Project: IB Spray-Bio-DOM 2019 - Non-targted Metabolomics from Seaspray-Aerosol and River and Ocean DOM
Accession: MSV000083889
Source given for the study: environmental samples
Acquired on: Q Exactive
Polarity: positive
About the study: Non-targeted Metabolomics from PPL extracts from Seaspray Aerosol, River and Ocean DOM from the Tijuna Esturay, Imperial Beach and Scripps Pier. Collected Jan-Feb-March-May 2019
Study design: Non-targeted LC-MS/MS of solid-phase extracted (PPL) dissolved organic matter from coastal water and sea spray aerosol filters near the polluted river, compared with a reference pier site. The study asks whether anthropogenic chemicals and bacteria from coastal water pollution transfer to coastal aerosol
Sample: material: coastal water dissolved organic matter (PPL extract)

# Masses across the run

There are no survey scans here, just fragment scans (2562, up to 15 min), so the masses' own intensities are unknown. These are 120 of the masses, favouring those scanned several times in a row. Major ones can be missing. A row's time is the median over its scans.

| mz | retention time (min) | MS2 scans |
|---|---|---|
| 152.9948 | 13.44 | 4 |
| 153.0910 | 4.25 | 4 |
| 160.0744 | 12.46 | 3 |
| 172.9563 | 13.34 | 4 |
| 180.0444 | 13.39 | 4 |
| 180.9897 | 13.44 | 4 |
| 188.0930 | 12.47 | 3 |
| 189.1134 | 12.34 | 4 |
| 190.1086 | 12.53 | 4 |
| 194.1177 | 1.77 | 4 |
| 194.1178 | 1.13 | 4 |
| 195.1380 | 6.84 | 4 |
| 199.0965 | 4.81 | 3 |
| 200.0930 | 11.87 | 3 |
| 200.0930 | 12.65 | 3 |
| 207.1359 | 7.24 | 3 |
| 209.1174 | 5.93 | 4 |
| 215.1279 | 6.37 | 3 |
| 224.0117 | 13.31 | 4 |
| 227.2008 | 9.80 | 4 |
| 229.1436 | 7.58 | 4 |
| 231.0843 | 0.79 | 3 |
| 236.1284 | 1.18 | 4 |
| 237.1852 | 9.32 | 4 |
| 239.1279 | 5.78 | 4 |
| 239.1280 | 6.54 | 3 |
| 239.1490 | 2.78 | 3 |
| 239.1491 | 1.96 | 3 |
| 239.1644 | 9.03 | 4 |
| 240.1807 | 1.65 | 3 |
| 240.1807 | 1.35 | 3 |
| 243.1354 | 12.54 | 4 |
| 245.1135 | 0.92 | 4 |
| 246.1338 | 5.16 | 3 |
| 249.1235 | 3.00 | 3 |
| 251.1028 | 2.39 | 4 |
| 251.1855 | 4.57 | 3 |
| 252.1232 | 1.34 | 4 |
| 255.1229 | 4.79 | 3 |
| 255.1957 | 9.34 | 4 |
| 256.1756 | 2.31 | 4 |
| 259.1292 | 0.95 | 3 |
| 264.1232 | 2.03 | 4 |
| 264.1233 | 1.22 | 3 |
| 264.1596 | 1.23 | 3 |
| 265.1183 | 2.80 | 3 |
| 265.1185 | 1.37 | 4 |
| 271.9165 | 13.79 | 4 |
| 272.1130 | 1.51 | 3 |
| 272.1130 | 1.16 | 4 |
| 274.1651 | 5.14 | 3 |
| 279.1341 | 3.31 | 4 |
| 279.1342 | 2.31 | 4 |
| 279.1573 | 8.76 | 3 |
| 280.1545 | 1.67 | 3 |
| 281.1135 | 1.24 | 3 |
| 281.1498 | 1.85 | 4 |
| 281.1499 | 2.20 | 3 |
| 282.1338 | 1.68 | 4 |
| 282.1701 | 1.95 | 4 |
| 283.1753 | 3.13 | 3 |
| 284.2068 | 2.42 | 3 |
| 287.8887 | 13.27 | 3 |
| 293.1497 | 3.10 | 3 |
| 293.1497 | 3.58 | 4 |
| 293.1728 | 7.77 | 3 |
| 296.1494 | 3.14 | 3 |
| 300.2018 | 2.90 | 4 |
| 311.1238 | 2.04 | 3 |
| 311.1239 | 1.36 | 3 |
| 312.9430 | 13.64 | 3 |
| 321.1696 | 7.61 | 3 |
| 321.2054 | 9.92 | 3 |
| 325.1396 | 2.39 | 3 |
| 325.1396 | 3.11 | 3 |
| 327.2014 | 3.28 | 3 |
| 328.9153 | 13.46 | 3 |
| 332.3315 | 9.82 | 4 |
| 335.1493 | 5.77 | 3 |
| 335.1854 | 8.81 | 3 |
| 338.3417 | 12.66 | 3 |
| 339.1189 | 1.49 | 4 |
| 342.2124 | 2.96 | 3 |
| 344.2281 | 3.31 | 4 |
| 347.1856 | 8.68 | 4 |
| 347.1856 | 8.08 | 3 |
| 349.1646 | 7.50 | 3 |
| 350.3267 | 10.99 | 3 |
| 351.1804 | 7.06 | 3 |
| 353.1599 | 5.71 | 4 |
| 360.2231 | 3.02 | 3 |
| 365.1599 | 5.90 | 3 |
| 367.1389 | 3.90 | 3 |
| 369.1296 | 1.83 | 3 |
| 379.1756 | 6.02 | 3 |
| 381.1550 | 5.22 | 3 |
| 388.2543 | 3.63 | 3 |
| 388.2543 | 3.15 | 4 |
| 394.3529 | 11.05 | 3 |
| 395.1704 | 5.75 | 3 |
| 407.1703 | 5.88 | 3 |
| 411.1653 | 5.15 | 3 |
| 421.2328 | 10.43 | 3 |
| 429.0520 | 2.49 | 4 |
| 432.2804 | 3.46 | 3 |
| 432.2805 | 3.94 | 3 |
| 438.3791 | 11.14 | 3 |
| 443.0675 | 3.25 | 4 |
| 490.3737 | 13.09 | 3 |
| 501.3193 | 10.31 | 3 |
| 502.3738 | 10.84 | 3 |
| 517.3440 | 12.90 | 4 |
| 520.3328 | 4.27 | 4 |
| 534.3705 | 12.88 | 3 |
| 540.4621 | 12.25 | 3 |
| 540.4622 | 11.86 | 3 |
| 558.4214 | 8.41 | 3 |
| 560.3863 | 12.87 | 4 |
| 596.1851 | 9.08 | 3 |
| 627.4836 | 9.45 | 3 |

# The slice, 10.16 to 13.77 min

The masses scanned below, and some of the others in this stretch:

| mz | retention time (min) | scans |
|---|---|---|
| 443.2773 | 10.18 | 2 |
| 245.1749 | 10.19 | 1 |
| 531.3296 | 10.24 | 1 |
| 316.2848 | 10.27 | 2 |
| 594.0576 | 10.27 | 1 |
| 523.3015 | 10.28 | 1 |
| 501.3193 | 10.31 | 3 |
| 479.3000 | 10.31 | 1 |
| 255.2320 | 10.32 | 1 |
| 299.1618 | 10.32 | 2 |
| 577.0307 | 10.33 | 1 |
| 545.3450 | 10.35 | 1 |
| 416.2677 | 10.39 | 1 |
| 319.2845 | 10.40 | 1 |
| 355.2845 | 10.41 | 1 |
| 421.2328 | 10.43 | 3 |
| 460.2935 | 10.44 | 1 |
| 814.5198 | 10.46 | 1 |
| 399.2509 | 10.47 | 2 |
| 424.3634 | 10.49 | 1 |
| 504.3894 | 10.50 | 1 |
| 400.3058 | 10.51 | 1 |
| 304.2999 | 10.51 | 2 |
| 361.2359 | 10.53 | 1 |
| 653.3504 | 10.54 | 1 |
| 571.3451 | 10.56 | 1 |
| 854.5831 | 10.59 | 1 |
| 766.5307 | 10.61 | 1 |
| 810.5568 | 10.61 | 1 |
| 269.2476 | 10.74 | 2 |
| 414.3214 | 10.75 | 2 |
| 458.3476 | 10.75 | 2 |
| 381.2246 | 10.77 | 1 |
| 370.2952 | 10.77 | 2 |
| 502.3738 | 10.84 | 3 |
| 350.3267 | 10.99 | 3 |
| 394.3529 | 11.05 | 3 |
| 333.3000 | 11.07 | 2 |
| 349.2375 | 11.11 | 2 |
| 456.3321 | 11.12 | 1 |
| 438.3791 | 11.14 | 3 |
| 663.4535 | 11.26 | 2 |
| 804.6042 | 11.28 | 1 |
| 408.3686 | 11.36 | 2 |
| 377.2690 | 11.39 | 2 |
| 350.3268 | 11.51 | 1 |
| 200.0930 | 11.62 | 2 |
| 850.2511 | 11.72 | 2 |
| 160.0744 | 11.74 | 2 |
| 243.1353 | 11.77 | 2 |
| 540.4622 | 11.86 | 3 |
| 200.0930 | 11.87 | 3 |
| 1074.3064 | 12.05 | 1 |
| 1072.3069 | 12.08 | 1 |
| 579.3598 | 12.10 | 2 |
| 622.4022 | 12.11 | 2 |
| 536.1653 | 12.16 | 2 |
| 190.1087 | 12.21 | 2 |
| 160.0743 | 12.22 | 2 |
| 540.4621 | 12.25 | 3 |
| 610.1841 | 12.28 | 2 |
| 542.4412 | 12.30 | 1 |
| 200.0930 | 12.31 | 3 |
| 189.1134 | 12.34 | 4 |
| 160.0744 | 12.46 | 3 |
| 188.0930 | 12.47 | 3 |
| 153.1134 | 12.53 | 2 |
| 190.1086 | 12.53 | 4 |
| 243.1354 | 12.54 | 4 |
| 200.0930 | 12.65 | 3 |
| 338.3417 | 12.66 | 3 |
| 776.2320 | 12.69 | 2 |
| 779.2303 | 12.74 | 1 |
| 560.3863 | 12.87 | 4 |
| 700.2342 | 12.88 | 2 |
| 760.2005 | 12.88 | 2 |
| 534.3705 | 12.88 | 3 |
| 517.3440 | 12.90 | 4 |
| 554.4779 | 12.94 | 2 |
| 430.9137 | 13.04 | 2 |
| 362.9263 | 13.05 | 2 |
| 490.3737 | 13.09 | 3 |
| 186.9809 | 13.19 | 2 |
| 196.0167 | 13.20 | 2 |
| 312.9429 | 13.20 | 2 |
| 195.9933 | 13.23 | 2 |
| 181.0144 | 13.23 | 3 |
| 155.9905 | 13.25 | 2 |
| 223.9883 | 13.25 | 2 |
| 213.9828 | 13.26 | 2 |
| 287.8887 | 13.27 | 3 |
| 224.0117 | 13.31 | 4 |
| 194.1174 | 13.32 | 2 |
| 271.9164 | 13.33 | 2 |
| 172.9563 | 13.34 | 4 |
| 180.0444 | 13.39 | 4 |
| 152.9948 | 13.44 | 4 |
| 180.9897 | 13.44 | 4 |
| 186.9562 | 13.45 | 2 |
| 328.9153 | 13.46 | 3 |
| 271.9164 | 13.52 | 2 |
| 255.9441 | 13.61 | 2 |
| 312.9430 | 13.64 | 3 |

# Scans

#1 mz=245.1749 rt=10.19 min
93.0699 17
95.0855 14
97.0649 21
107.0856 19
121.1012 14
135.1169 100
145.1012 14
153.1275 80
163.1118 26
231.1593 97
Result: Ion C13H25O4+, likely [M+H]+ of C13H24O4; structure open.
Candidates for C13H24O4 [M+H]+, with the chance of each: Dimethyl undecanedioate, COC(=O)CCCCCCCCCC(=O)OC: 0.14 | 12-methoxy-12-oxododecanoic acid, COC(=O)CCCCCCCCCCC(=O)O: 0.04 | none of these: 0.82
Peak assignments: 93.0699 = C7H9+ | 95.0855 = C7H11+ | 97.0649 = C6H9O+ | 107.0856 = C8H11+ | 121.1012 = C9H13+ | 135.1169 = C10H15+ | 145.1012 = C11H13+ | 153.1275 = C10H17O+ loss of C3H8O3 | 163.1118 = C11H15O+ | 231.1593 = C12H23O4+ loss of CH2

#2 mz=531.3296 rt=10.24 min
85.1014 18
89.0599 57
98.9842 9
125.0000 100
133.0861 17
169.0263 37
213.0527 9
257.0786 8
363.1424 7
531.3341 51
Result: Fragments with one fitting formula: 133.0861 C6H13O3+, 89.0599 C4H9O2+, 85.1014 C6H13+. Often a marker: 133.0861 (polyethylene glycol unit), 89.0599 (polyethylene glycol unit); isomers are possible. Candidate ion formulas, none certain: C29H48NaO7+, score 0.35. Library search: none.

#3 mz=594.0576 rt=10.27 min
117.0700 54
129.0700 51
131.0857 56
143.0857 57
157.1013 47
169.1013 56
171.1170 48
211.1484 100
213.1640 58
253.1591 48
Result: Fragments with one fitting formula: 171.1170 C13H15+, 169.1013 C13H13+, 157.1013 C12H13+, 143.0857 C11H11+, 131.0857 C10H11+, 129.0700 C10H9+, 117.0700 C9H9+. No formula scored well. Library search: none.

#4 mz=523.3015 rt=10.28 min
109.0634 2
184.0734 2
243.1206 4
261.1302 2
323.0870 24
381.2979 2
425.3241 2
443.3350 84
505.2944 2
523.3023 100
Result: Ion C23H49NaO9P+, likely [M+Na]+ of C23H49O9P; structure open.
Candidates for C23H49O9P [M+Na]+, with the chance of each: CCCCCCCCCCCCCOCCOCCOCCOCCOCCOP(=O)(O)O: 0.32 | CC(C)CCCCCCCCCCOCCOCCOCCOCCOCCOP(=O)(O)O (in silico): 0.05 | none of these: 0.63
Peak assignments: 243.1206 = C10H20NaO5+ | 323.0870 = C10H21NaO8P+ | 443.3350 = C23H48NaO6+ loss of HPO3 | 523.3023 = C23H49NaO9P+ (precursor)

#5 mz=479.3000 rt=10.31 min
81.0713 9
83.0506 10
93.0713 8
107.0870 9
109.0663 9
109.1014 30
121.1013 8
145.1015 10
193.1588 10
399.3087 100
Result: Ion formula C27H43O7+; adduct and structure open. A better scan would help confirm this.

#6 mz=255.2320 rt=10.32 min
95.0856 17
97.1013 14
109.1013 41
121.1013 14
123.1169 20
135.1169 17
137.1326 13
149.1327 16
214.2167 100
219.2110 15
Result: Ion formula C16H31O2+; adduct and structure open.
Peak assignments: 95.0856 = C7H11+ | 97.1013 = C7H13+ | 109.1013 = C8H13+ | 121.1013 = C9H13+ | 123.1169 = C9H15+ | 135.1169 = C10H15+ | 137.1326 = C10H17+ | 219.2110 = C16H27+ loss of 2 H2O

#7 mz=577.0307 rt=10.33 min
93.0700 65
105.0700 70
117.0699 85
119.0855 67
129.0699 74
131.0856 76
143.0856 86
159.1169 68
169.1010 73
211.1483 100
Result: Fragments with one fitting formula: 169.1010 C13H13+, 159.1169 C12H15+, 143.0856 C11H11+, 131.0856 C10H11+, 129.0699 C10H9+, 119.0855 C9H11+, 117.0699 C9H9+, 105.0700 C8H9+, 93.0700 C7H9+. No formula scored well. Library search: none.

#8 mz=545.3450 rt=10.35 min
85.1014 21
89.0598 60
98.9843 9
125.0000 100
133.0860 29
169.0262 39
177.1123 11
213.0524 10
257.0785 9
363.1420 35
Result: [M+H]+ of C25H53O10P; a weak lead is CCCCCCCCCCCCCOCCOCCOCCOCCOCCOCCOP(=O)(O)O or something close to it. Class: Organic phosphoric acids and derivatives.
Candidates for C25H53O10P [M+H]+, with the chance of each: CCCCCCCCCCCCCOCCOCCOCCOCCOCCOCCOP(=O)(O)O: 0.18 | CC(C)CCCCCCCCCCOCCOCCOCCOCCOCCOCCOP(=O)(O)O: 0.08 | none of these: 0.74
Peak assignments: 85.1014 = C6H13+ | 89.0598 = C4H9O2+ | 98.9843 = H4O4P+ | 125.0000 = C2H6O4P+ | 133.0860 = C6H13O3+ | 169.0262 = C4H10O5P+ | 177.1123 = C8H17O4+ | 213.0524 = C6H14O6P+ | 257.0785 = C8H18O7P+ | 363.1420 = C12H28O10P+

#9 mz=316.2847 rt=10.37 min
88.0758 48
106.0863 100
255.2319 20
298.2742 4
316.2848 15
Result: Likely N,N-bis(2-hydroxyethyl)tetradecanamide, CCCCCCCCCCCCCC(=O)N(CCO)CCO or a close isomer (C18H37NO3, [M+H]+). Class: Fatty Acyls.
Peak assignments: 88.0758 = C4H10NO+ | 106.0863 = C4H12NO2+ | 255.2319 = C16H31O2+ loss of C2H7NO | 316.2848 = C18H38NO3+ (precursor)

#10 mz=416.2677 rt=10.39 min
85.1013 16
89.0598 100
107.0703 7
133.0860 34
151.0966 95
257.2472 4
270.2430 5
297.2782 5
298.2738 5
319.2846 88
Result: [M+NH4]+ of C18H38O7S; a weak lead is 2-[2-(2-dodecoxyethoxy)ethoxy]ethyl hydrogen sulfate, CCCCCCCCCCCCOCCOCCOCCOS(=O)(=O)O or something close to it.
Peak assignments: 85.1013 = C6H13+ | 89.0598 = C4H9O2+ | 107.0703 = C4H11O3+ | 133.0860 = C6H13O3+ | 151.0966 = C6H15O4+ | 270.2430 = C16H32NO2+ | 319.2846 = C18H39O4+ loss of H3NO3S

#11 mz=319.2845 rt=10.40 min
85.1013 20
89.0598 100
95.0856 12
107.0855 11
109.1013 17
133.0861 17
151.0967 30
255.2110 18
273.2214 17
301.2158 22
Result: Ion formula probably C18H39O4+.
Candidates for C18H38O4 [M+H]+, with the chance of each: Triethylene Glycol Monododecyl Ether, CCCCCCCCCCCCOCCOCCOCCO: 0.15 | none of these: 0.85
Peak assignments: 85.1013 = C6H13+ | 95.0856 = C7H11+ | 107.0855 = C8H11+ | 109.1013 = C8H13+ | 151.0967 = C6H15O4+

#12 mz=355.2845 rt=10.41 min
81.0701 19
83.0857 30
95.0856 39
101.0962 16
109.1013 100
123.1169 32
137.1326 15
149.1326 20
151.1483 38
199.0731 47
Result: Ion C21H39O4+, likely [M+H]+ of C21H38O4; structure open.
Candidates for C21H38O4 [M+H]+, with the chance of each: CCC=CC(CC)CC(C)CC1(CC)CC(CC)C(CC(=O)O)OO1: 0.10 | none of these: 0.90
Peak assignments: 81.0701 = C6H9+ | 83.0857 = C6H11+ | 95.0856 = C7H11+ | 101.0962 = C6H13O+ | 109.1013 = C8H13+ | 123.1169 = C9H15+ | 137.1326 = C10H17+ | 149.1326 = C11H17+ | 151.1483 = C11H19+

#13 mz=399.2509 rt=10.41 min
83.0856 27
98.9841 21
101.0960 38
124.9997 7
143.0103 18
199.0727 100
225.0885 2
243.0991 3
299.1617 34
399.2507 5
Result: C18H39O7P, seen as [M+H]+. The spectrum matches Tri(butoxyethyl)phosphate, CCCCOCCOP(=O)(OCCOCCCC)OCCOCCCC (MSI level 2).
Peak assignments: 83.0856 = C6H11+ | 98.9841 = H4O4P+ | 101.0960 = C6H13O+ | 124.9997 = C2H6O4P+ | 143.0103 = C2H8O5P+ | 199.0727 = C6H16O5P+ | 225.0885 = C8H18O5P+ | 243.0991 = C8H20O6P+ | 299.1617 = C12H28O6P+ | 399.2507 = C18H40O7P+ (precursor)

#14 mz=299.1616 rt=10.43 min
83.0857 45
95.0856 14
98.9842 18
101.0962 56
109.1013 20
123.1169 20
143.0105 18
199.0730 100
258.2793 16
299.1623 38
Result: Likely Bis(2-butoxyethyl) hydrogen phosphate, CCCCOCCOP(=O)(O)OCCOCCCC or a close isomer (C12H27O6P, [M+H]+).
Candidates for C12H27O6P [M+H]+, with the chance of each: Bis(2-butoxyethyl) hydrogen phosphate, CCCCOCCOP(=O)(O)OCCOCCCC: 0.41 | none of these: 0.59
Peak assignments: 83.0857 = C6H11+ | 95.0856 = C7H11+ | 98.9842 = H4O4P+ | 101.0962 = C6H13O+ | 109.1013 = C8H13+ | 123.1169 = C9H15+ | 143.0105 = C2H8O5P+ | 199.0730 = C6H16O5P+ | 299.1623 = C12H28O6P+ (precursor)

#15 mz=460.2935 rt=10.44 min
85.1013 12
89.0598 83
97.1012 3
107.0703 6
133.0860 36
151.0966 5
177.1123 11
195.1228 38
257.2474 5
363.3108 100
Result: Likely CCCCCCCCCCCCOCCOCCOCCOCCOS(=O)(=O)O or a close isomer (C20H42O8S, [M+NH4]+). Class: Organic sulfuric acids and derivatives.
Peak assignments: 85.1013 = C6H13+ | 89.0598 = C4H9O2+ | 107.0703 = C4H11O3+ | 133.0860 = C6H13O3+ | 151.0966 = C6H15O4+ | 177.1123 = C8H17O4+ | 195.1228 = C8H19O5+ | 257.2474 = C16H33O2+ | 363.3108 = C20H43O5+ loss of H3NO3S

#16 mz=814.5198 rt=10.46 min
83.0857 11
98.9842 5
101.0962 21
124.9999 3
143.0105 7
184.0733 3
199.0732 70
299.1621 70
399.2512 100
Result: Comes out with scan 13, and the two masses fit one molecule, C18H39O7P, as [M+H]+ there and [2M+NH4]+ here. Tentatively Tri(butoxyethyl)phosphate, CCCCOCCOP(=O)(OCCOCCCC)OCCOCCCC (C18H39O7P, [2M+NH4]+). This ion alone may not settle the call.
Peak assignments: 83.0857 = C6H11+ | 98.9842 = H4O4P+ | 101.0962 = C6H13O+ | 143.0105 = C2H8O5P+ | 199.0732 = C6H16O5P+ | 299.1621 = C12H28O6P+ | 399.2512 = C18H40O7P+

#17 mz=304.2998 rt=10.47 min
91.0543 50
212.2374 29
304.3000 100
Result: Benzododecinium, CCCCCCCCCCCC[N+](C)(C)Cc1ccccc1 or a close isomer (C21H38N, [M]+).
Peak assignments: 91.0543 = C7H7+ | 212.2374 = C14H30N+ loss of C7H8 | 304.3000 = C21H38N+ (precursor)

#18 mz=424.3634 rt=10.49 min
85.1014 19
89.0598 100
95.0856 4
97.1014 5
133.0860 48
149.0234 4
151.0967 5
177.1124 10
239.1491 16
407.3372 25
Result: Likely Laureth-5, CCCCCCCCCCCCOCCOCCOCCOCCOCCO or a close isomer (C22H46O6, [M+NH4]+).
Peak assignments: 85.1014 = C6H13+ | 95.0856 = C7H11+ | 97.1014 = C7H13+ | 151.0967 = C6H15O4+ | 239.1491 = C10H23O6+ | 407.3372 = C22H47O6+ loss of NH3

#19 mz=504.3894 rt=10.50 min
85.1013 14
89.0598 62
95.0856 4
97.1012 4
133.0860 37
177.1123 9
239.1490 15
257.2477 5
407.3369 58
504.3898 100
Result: Ion formula probably C27H54NO7+.
Peak assignments: 85.1013 = C6H13+ | 95.0856 = C7H11+ | 97.1012 = C7H13+ | 239.1490 = C10H23O6+ | 257.2477 = C16H33O2+ | 407.3369 = C22H47O6+ loss of C5H7NO | 504.3898 = C27H54NO7+ (precursor)

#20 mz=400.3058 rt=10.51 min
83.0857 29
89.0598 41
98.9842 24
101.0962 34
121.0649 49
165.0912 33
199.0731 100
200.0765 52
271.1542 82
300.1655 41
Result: Ion C22H42NO5+, likely [M+NH4]+ of C22H38O5; structure open. Class: Benzene and substituted derivatives.
Candidates for C22H38O5 [M+NH4]+, with the chance of each: Triton X-45(n=4), CC(C)(C)CC(C)(C)c1ccc(OCCOCCOCCOCCO)cc1: 0.44 | none of these: 0.56
Peak assignments: 83.0857 = C6H11+ | 101.0962 = C6H13O+ | 121.0649 = C8H9O+ | 165.0912 = C10H13O2+ | 271.1542 = C14H23O5+

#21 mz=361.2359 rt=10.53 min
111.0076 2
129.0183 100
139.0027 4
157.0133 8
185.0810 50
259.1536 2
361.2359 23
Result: Fragments with one fitting formula: 157.0133 C6H5O5+, 129.0183 C5H5O4+. Candidate ion formulas, none certain: C20H34NaO4+, score 0.13. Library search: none.

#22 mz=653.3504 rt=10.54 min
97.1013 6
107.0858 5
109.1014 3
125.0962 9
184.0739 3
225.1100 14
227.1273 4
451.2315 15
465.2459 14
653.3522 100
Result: Ion C32H54NaO12+, likely [M+Na]+ of C32H54O12; structure open. A better scan would help confirm this.
Peak assignments: 97.1013 = C7H13+ | 107.0858 = C8H11+ | 109.1014 = C8H13+ | 125.0962 = C8H13O+ | 225.1100 = C10H18NaO4+ | 227.1273 = C12H19O4+ | 465.2459 = C23H38NaO8+ | 653.3522 = C32H54NaO12+ (precursor)

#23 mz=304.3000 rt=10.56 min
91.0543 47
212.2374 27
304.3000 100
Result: Benzododecinium, CCCCCCCCCCCC[N+](C)(C)Cc1ccccc1 or a close isomer (C21H38N, [M]+).
Peak assignments: 91.0543 = C7H7+ | 212.2374 = C14H30N+ loss of C7H8 | 304.3000 = C21H38N+ (precursor)

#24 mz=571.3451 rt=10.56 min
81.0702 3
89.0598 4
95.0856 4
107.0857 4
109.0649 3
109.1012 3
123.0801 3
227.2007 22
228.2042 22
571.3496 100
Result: Fragments with one fitting formula: 123.0801 C8H11O+, 109.1012 C8H13+, 109.0649 C7H9O+, 107.0857 C8H11+, 95.0856 C7H11+, 89.0598 C4H9O2+, 81.0702 C6H9+. Often a marker: 89.0598 (polyethylene glycol unit); isomers are possible. No formula scored well. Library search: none.

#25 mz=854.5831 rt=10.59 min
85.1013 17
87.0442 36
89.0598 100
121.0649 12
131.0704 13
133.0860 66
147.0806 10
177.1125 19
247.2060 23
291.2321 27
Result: [M+NH4]+ of C43H80O15; a weak lead is CCCCCCCCCc1ccc(OCCOCCOCCOCCOCCOCCOCCOCCOCCOCCOCCOCCOCCOCCO)cc1 or something close to it.
Candidates for C43H80O15 [M+NH4]+, with the chance of each: CCCCCCCCCc1ccc(OCCOCCOCCOCCOCCOCCOCCOCCOCCOCCOCCOCCOCCOCCO)cc1: 0.33 | CCC(C)CCC(CC)c1ccc(OCCOCCOCCOCCOCCOCCOCCOCCOCCOCCOCCOCCOCCOCCO)cc1: 0.06 | CCCCCCC(C)(C)c1ccc(OCCOCCOCCOCCOCCOCCOCCOCCOCCOCCOCCOCCOCCOCCO)cc1: 0.04 | none of these: 0.57
Peak assignments: 85.1013 = C6H13+ | 87.0442 = C4H7O2+ | 89.0598 = C4H9O2+ | 121.0649 = C8H9O+ | 131.0704 = C6H11O3+ | 133.0860 = C6H13O3+ | 147.0806 = C10H11O+ | 177.1125 = C8H17O4+ | 247.2060 = C17H27O+ | 291.2321 = C19H31O2+

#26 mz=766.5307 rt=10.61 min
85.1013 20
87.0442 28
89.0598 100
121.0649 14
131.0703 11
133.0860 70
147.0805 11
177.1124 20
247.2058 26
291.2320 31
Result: [M+NH4]+ of C39H72O13; a weak lead is CCCCCCCCCc1ccc(OCCOCCOCCOCCOCCOCCOCCOCCOCCOCCOCCOCCO)cc1 or something close to it.
Candidates for C39H72O13 [M+NH4]+, with the chance of each: CCCCCCCCCc1ccc(OCCOCCOCCOCCOCCOCCOCCOCCOCCOCCOCCOCCO)cc1: 0.33 | CCCCCCC(C)(C)c1ccc(OCCOCCOCCOCCOCCOCCOCCOCCOCCOCCOCCOCCO)cc1: 0.04 | none of these: 0.63
Peak assignments: 85.1013 = C6H13+ | 87.0442 = C4H7O2+ | 89.0598 = C4H9O2+ | 121.0649 = C8H9O+ | 131.0703 = C6H11O3+ | 133.0860 = C6H13O3+ | 147.0805 = C10H11O+ | 177.1124 = C8H17O4+ | 247.2058 = C17H27O+ | 291.2320 = C19H31O2+

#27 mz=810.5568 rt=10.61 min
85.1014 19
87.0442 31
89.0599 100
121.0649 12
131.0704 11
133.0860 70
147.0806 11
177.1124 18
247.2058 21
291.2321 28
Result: [M+NH4]+ of C41H76O14; a weak lead is CCCCCCCCCc1ccc(OCCOCCOCCOCCOCCOCCOCCOCCOCCOCCOCCOCCOCCO)cc1 or something close to it. Class: Phenol ethers.
Candidates for C41H76O14 [M+NH4]+, with the chance of each: CCCCCCCCCc1ccc(OCCOCCOCCOCCOCCOCCOCCOCCOCCOCCOCCOCCOCCO)cc1: 0.23 | CCCCCCC(C)(C)c1ccc(OCCOCCOCCOCCOCCOCCOCCOCCOCCOCCOCCOCCOCCO)cc1: 0.05 | CCC(C)CCC(CC)c1ccc(OCCOCCOCCOCCOCCOCCOCCOCCOCCOCCOCCOCCOCCO)cc1: 0.05 | CCCCCC(C)(CC)c1ccc(OCCOCCOCCOCCOCCOCCOCCOCCOCCOCCOCCOCCOCCO)cc1: 0.03 | none of these: 0.64
Peak assignments: 85.1014 = C6H13+ | 87.0442 = C4H7O2+ | 89.0599 = C4H9O2+ | 121.0649 = C8H9O+ | 131.0704 = C6H11O3+ | 133.0860 = C6H13O3+ | 147.0806 = C10H11O+ | 177.1124 = C8H17O4+ | 247.2058 = C17H27O+ | 291.2321 = C19H31O2+

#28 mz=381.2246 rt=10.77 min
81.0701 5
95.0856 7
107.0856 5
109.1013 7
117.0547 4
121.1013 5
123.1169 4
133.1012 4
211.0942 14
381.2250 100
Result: Ion C19H34NaO6+, likely [M+Na]+ of C19H34O6; structure open. This ion alone may not settle the call.
Peak assignments: 81.0701 = C6H9+ | 95.0856 = C7H11+ | 107.0856 = C8H11+ | 109.1013 = C8H13+ | 117.0547 = C5H9O3+ | 121.1013 = C9H13+ | 123.1169 = C9H15+ | 133.1012 = C10H13+ | 211.0942 = C9H16NaO4+ | 381.2250 = C19H34NaO6+ (precursor)

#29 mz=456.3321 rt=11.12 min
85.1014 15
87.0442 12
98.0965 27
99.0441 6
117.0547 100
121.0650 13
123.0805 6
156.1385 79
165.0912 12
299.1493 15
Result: Ion formula C25H46NO6+; adduct and structure open. A better scan would help confirm this.
Peak assignments: 85.1014 = C6H13+ | 87.0442 = C4H7O2+ | 99.0441 = C5H7O2+ | 117.0547 = C5H9O3+ | 121.0650 = C8H9O+ | 123.0805 = C8H11O+ | 156.1385 = C9H18NO+ | 165.0912 = C10H13O2+ | 299.1493 = C15H23O6+

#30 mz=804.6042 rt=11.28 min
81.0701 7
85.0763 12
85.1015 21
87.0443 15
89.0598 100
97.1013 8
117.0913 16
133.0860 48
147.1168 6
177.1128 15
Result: Ion C40H86NO14+, likely [M+NH4]+ of C40H82O14; structure open.
Candidates for C40H82O14 [M+NH4]+, with the chance of each: CCCCCCCCCCCCCCOCCOCCOCCOCCOCCOCCOCCOCCOCCOCCOCCOCCOCCO: 0.49 | none of these: 0.51
Peak assignments: 81.0701 = C6H9+ | 85.1015 = C6H13+ | 87.0443 = C4H7O2+ | 89.0598 = C4H9O2+ | 97.1013 = C7H13+ | 117.0913 = C6H13O2+ | 133.0860 = C6H13O3+ | 147.1168 = C11H15+ | 177.1128 = C8H17O4+

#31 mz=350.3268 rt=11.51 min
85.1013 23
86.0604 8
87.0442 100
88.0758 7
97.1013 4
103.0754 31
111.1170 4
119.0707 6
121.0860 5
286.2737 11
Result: Ion formula probably C19H44NO4+. The call may need more than this one scan.
Candidates for C19H40O4 [M+NH4]+, with the chance of each: 2-[2-(2-tridecoxyethoxy)ethoxy]ethanol, CCCCCCCCCCCCCOCCOCCOCCO: 0.32 | none of these: 0.68
Peak assignments: 85.1013 = C6H13+ | 87.0442 = C4H7O2+ | 97.1013 = C7H13+ | 103.0754 = C5H11O2+ | 119.0707 = C5H11O3+ | 121.0860 = C5H13O3+ | 286.2737 = C17H36NO2+

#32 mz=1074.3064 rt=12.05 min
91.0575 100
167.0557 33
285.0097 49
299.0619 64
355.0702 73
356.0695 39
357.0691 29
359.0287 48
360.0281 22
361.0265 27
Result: Reads as siloxane background ion.

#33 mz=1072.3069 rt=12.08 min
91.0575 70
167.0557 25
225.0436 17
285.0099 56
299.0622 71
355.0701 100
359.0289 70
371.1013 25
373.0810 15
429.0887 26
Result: Reads as siloxane background ion.

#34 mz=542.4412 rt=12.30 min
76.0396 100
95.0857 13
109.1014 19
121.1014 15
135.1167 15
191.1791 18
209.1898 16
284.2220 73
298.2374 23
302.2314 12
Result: Ion C31H60NO6+, likely [M+H]+ of C31H59NO6; structure open.
Peak assignments: 76.0396 = C2H6NO2+ | 95.0857 = C7H11+ | 109.1014 = C8H13+ | 121.1014 = C9H13+ | 135.1167 = C10H15+ | 191.1791 = C14H23+ | 209.1898 = C14H25O+ | 284.2220 = C16H30NO3+ | 298.2374 = C17H32NO3+

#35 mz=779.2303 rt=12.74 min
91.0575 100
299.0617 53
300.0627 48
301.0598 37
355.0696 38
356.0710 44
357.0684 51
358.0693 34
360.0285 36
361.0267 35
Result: No formula scored well. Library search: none.

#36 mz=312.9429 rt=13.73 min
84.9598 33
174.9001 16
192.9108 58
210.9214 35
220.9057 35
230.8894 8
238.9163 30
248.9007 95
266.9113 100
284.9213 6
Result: Reads as inorganic or metal-containing ion.

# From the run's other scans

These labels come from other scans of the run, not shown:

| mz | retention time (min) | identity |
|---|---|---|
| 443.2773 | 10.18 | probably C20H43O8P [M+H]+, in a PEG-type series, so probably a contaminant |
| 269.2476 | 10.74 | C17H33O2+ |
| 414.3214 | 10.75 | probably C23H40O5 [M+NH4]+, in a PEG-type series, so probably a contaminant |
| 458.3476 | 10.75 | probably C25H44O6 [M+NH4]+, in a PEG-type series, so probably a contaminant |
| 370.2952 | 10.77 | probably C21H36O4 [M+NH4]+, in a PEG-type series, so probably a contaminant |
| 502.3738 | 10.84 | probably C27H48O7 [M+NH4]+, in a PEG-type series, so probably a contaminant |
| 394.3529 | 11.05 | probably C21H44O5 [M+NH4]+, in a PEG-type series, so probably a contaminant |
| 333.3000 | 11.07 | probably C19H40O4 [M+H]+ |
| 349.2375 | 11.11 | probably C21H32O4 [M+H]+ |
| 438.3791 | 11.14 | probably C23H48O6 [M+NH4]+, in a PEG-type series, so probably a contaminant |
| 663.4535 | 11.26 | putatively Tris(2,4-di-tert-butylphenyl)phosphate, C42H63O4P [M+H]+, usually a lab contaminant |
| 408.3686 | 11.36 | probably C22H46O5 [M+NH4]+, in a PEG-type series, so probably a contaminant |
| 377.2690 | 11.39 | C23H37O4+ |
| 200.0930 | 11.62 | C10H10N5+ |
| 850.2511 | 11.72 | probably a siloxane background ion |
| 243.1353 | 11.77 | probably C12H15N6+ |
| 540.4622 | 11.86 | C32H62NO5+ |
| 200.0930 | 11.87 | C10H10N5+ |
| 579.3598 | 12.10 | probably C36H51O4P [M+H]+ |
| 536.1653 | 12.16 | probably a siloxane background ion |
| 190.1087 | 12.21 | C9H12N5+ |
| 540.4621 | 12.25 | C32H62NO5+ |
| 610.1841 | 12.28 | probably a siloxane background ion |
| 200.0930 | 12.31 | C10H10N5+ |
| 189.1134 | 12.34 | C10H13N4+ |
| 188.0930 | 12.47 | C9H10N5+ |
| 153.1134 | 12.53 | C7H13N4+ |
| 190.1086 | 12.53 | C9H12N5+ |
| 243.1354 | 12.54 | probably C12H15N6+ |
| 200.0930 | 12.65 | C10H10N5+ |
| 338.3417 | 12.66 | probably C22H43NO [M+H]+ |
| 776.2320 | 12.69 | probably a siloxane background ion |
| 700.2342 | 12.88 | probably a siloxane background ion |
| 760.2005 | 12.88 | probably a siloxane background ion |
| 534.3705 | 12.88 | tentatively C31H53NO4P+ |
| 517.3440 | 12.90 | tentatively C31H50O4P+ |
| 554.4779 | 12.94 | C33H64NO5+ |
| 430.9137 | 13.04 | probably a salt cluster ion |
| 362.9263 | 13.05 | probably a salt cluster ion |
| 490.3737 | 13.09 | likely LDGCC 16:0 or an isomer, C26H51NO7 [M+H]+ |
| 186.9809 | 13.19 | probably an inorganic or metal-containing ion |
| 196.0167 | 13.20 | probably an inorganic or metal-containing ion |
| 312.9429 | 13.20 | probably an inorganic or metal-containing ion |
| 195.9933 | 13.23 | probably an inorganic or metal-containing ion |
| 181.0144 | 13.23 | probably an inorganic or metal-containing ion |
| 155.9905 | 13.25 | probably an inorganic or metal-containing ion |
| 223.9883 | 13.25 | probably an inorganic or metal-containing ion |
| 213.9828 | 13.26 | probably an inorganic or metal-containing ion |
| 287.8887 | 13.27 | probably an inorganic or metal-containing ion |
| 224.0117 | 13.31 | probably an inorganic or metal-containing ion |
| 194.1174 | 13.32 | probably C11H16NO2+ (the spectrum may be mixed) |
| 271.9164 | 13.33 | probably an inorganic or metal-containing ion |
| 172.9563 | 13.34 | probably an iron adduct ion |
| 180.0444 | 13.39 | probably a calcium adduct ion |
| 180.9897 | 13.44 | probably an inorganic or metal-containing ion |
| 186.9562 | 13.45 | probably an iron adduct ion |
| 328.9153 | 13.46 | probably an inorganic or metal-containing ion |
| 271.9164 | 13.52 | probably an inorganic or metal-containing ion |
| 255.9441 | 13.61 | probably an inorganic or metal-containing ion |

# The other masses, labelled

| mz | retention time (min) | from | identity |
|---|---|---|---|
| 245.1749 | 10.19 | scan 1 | probably C13H24O4 [M+H]+ |
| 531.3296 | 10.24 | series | probably a PEG-type polymer or detergent, one of a series 44.026 Da apart in neutral mass |
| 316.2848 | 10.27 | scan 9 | likely N,N-bis(2-hydroxyethyl)tetradecanamide or an isomer, C18H37NO3 [M+H]+, usually a lab contaminant |
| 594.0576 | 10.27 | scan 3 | unknown |
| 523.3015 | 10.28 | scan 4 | probably C23H49O9P [M+Na]+ |
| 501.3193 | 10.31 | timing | probably [M+H]+ of the molecule that gives 523.3015 (C23H49O9P) |
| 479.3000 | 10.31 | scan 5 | probably C27H43O7+ |
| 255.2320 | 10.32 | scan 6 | C16H31O2+ |
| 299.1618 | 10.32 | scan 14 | likely Bis(2-butoxyethyl) hydrogen phosphate or an isomer, C12H27O6P [M+H]+, usually a lab contaminant |
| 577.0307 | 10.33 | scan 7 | unknown |
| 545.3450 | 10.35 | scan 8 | tentatively CCCCCCCCCCCCCOCCOCCOCCOCCOCCOCCOP(=O)(O)O or an isomer, C25H53O10P [M+H]+, usually a lab contaminant |
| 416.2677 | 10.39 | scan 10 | tentatively 2-[2-(2-dodecoxyethoxy)ethoxy]ethyl hydrogen sulfate or an isomer, C18H38O7S [M+NH4]+, usually a lab contaminant |
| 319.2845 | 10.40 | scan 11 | tentatively C18H39O4+ |
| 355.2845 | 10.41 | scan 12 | probably C21H38O4 [M+H]+ |
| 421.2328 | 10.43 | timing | probably [M+Na]+ of the molecule that gives 399.2509 (putatively Tri(butoxyethyl)phosphate), usually a lab contaminant |
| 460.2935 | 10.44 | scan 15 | likely CCCCCCCCCCCCOCCOCCOCCOCCOS(=O)(=O)O or an isomer, C20H42O8S [M+NH4]+, usually a lab contaminant |
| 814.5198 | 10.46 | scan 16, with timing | probably [2M+NH4]+ of the molecule that gives 399.2509 (putatively Tri(butoxyethyl)phosphate), usually a lab contaminant |
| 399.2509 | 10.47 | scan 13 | putatively Tri(butoxyethyl)phosphate, C18H39O7P [M+H]+, usually a lab contaminant |
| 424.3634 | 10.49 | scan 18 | likely Laureth-5 or an isomer, C22H46O6 [M+NH4]+, usually a lab contaminant |
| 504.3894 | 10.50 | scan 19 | tentatively C27H54NO7+ |
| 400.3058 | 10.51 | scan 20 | probably C22H38O5 [M+NH4]+ |
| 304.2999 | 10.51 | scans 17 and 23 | Benzododecinium or an isomer, C21H38N [M]+, usually a lab contaminant |
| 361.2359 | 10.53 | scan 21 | unknown |
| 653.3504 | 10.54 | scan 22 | probably C32H54O12 [M+Na]+ |
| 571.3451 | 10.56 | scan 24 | unknown |
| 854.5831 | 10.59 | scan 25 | tentatively CCCCCCCCCc1ccc(OCCOCCOCCOCCOCCOCCOCCOCCOCCOCCOCCOCCOCCOCCO)cc1 or an isomer, C43H80O15 [M+NH4]+, usually a lab contaminant |
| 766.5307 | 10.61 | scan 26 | tentatively CCCCCCCCCc1ccc(OCCOCCOCCOCCOCCOCCOCCOCCOCCOCCOCCOCCO)cc1 or an isomer, C39H72O13 [M+NH4]+, usually a lab contaminant |
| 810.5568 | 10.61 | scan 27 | tentatively CCCCCCCCCc1ccc(OCCOCCOCCOCCOCCOCCOCCOCCOCCOCCOCCOCCOCCO)cc1 or an isomer, C41H76O14 [M+NH4]+, usually a lab contaminant |
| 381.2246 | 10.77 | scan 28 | probably C19H34O6 [M+Na]+ |
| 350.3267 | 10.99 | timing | probably [M+NH4]+ of the molecule that gives 333.3000 (C19H40O4) |
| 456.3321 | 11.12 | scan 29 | probably C25H46NO6+ |
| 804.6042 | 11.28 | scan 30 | probably C40H82O14 [M+NH4]+ |
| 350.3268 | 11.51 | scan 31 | tentatively C19H44NO4+, in a PEG-type series, so probably a contaminant |
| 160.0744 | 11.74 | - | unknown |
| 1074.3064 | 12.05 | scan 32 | probably a siloxane background ion |
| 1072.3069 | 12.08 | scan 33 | probably a siloxane background ion |
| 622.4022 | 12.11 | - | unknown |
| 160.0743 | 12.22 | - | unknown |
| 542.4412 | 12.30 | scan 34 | probably C31H59NO6 [M+H]+ |
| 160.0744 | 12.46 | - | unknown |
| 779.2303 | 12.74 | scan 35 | unknown |
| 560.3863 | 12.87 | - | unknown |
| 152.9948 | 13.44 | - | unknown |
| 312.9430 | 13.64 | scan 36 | probably an inorganic or metal-containing ion |

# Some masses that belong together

- At 10.28 min, 2 masses probably come from one molecule, C23H49O9P: 523.3015 [M+Na]+ and 501.3193 [M+H]+.
- At 10.47 min, 3 masses probably come from one molecule, putatively Tri(butoxyethyl)phosphate (C18H39O7P), usually a lab contaminant: 399.2509 [M+H]+, 421.2328 [M+Na]+ and 814.5198 [2M+NH4]+.
- At 11.07 min, 2 masses probably come from one molecule, C19H40O4: 333.3000 [M+H]+ and 350.3267 [M+NH4]+.